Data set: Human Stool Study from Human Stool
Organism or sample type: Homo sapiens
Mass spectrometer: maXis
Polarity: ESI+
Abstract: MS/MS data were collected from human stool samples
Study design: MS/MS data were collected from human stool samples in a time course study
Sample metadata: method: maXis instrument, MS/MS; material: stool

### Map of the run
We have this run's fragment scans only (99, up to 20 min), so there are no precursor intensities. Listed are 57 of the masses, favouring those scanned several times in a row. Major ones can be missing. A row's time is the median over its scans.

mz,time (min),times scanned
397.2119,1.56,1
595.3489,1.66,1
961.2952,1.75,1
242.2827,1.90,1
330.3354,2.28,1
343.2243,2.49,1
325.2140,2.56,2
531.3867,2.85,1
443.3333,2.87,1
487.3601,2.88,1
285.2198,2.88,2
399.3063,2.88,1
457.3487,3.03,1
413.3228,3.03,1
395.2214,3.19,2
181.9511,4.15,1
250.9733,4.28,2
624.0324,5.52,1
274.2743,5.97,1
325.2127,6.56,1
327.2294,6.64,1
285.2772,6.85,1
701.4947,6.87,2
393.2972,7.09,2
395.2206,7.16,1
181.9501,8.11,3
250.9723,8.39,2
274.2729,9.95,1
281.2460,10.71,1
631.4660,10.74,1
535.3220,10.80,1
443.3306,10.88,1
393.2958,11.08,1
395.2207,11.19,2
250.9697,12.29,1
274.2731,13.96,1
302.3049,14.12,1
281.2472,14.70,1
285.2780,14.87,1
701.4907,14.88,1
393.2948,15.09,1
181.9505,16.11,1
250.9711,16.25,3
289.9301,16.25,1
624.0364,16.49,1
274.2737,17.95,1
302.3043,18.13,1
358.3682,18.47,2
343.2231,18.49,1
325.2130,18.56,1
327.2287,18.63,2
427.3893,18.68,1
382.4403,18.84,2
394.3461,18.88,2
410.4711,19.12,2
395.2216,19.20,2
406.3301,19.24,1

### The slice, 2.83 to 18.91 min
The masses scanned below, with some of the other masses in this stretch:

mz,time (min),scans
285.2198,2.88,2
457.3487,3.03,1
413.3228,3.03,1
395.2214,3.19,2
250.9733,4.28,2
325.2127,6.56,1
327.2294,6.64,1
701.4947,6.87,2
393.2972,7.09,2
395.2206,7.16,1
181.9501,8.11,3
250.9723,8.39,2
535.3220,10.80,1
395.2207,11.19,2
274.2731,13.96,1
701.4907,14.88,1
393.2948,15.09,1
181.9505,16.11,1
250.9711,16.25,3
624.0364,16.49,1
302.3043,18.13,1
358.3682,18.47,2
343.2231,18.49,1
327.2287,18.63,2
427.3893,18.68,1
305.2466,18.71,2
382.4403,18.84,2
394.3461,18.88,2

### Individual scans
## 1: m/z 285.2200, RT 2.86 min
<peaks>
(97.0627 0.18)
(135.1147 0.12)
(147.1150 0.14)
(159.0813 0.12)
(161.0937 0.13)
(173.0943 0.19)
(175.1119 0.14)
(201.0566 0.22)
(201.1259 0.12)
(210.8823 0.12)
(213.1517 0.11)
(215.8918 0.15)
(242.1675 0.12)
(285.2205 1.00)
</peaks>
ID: Ion formula probably C20H29O+. A better scan would help confirm this.

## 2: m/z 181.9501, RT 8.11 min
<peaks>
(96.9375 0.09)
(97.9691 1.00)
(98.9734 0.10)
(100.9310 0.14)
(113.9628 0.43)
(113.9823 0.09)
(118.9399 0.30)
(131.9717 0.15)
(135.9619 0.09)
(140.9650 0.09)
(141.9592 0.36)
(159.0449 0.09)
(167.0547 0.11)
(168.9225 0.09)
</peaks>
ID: Likely inorganic or metal-containing ion. A better scan would help confirm this. Confidence 0.78.

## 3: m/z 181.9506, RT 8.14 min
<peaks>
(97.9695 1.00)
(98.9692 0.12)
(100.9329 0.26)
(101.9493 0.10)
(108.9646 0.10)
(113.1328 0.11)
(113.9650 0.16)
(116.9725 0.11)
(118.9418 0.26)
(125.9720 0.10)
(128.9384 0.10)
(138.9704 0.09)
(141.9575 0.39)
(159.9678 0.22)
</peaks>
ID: Likely inorganic or metal-containing ion. Confidence 0.80.

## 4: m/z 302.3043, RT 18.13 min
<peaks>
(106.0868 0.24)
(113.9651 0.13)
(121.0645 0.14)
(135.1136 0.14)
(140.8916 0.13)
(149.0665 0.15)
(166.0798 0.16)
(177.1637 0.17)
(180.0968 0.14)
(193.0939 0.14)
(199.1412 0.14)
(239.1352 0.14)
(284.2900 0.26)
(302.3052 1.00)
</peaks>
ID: Ion formula probably C18H40NO2+. Much of the strong signal is not assigned to this ion.

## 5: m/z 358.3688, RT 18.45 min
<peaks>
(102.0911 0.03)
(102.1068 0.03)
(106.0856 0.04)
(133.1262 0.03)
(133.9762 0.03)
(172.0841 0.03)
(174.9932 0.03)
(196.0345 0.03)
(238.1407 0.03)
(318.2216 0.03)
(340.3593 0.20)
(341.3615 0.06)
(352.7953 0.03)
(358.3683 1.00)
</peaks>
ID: Fragment formulas: 340.3593 C22H46NO+, 106.0856 C4H12NO2+, 102.0911 C5H12NO+. Ion formula probably C22H48NO2+.

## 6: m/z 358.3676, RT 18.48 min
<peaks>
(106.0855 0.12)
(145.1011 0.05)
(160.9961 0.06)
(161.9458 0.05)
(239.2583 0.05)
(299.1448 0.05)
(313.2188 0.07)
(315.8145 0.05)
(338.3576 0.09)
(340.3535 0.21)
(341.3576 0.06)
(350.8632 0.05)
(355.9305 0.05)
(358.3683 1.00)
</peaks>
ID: Ion formula probably C22H48NO2+. A better scan would help confirm this.

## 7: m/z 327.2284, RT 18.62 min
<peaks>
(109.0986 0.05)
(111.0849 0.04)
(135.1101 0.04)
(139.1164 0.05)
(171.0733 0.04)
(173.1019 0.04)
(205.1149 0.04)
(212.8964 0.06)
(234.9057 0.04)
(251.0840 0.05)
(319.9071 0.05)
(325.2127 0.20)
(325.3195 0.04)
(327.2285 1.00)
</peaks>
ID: Ion formula probably C20H32NaO2+. This ion alone may not settle the call.

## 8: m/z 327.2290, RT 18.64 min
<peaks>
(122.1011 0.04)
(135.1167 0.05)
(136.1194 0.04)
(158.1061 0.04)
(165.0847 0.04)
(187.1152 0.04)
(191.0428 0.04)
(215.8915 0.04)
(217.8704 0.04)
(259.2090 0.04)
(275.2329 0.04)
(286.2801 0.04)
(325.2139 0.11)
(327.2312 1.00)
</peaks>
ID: Ion formula probably C20H32NaO2+. This ion alone may not settle the call.

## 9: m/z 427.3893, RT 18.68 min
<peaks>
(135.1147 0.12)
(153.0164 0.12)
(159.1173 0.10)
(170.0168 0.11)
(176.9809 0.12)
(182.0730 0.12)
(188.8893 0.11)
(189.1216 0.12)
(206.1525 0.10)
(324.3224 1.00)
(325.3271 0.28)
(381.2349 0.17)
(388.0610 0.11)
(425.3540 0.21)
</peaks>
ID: Assigned product ions: 324.3224 C21H42NO+, 189.1216 C8H17N2O3+. Ion formula probably C25H51N2O3+.

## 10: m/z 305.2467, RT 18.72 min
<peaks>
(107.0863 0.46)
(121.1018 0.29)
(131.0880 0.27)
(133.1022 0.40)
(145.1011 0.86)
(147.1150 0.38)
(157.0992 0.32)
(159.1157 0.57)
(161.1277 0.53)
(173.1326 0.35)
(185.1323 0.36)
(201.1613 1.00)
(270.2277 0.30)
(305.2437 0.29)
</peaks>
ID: Assigned ions: 173.1326 C13H17+, 159.1157 C12H15+, 147.1150 C11H15+, 145.1011 C11H13+, 133.1022 C10H13+, 107.0863 C8H11+. The ion is C20H33O2+.

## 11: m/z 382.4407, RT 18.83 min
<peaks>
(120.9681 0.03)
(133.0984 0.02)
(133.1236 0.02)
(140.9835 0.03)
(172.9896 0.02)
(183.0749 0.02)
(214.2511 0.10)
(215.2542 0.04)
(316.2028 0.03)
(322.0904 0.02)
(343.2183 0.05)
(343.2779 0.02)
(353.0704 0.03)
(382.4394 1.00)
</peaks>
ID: Ion formula probably C26H56N+.

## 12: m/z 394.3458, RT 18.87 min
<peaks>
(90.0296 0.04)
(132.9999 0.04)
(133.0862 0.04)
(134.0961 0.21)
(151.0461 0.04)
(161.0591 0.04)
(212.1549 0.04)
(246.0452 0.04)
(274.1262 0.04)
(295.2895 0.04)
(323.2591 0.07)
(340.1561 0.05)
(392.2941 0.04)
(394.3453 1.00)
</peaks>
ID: Ion formula probably C28H44N+. A better scan would help confirm this.

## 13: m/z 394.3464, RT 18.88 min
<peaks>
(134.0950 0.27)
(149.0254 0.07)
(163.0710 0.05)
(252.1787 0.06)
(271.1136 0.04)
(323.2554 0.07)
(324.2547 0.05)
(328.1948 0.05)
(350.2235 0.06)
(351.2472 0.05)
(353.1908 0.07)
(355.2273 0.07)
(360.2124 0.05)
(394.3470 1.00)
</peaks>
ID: Ion formula probably C28H44N+. A better scan would help confirm this.

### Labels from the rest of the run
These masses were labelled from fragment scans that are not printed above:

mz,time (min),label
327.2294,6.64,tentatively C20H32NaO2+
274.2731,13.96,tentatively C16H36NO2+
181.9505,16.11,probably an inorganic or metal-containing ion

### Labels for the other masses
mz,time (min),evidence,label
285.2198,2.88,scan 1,tentatively C20H29O+
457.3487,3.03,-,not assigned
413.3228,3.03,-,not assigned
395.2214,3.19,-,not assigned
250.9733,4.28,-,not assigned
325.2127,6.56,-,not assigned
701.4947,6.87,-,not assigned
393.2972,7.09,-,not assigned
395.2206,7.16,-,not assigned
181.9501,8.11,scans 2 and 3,probably an inorganic or metal-containing ion
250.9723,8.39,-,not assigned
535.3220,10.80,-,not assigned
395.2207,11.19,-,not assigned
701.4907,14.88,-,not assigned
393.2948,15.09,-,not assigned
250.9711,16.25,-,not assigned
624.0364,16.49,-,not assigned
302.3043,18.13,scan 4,tentatively C18H40NO2+ (the spectrum may be mixed)
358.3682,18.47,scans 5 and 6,tentatively C22H48NO2+
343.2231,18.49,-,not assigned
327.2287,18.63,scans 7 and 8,tentatively C20H32NaO2+
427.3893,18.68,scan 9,tentatively C25H51N2O3+
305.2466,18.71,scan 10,probably C20H33O2+
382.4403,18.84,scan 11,tentatively C26H56N+
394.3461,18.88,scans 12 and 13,tentatively C28H44N+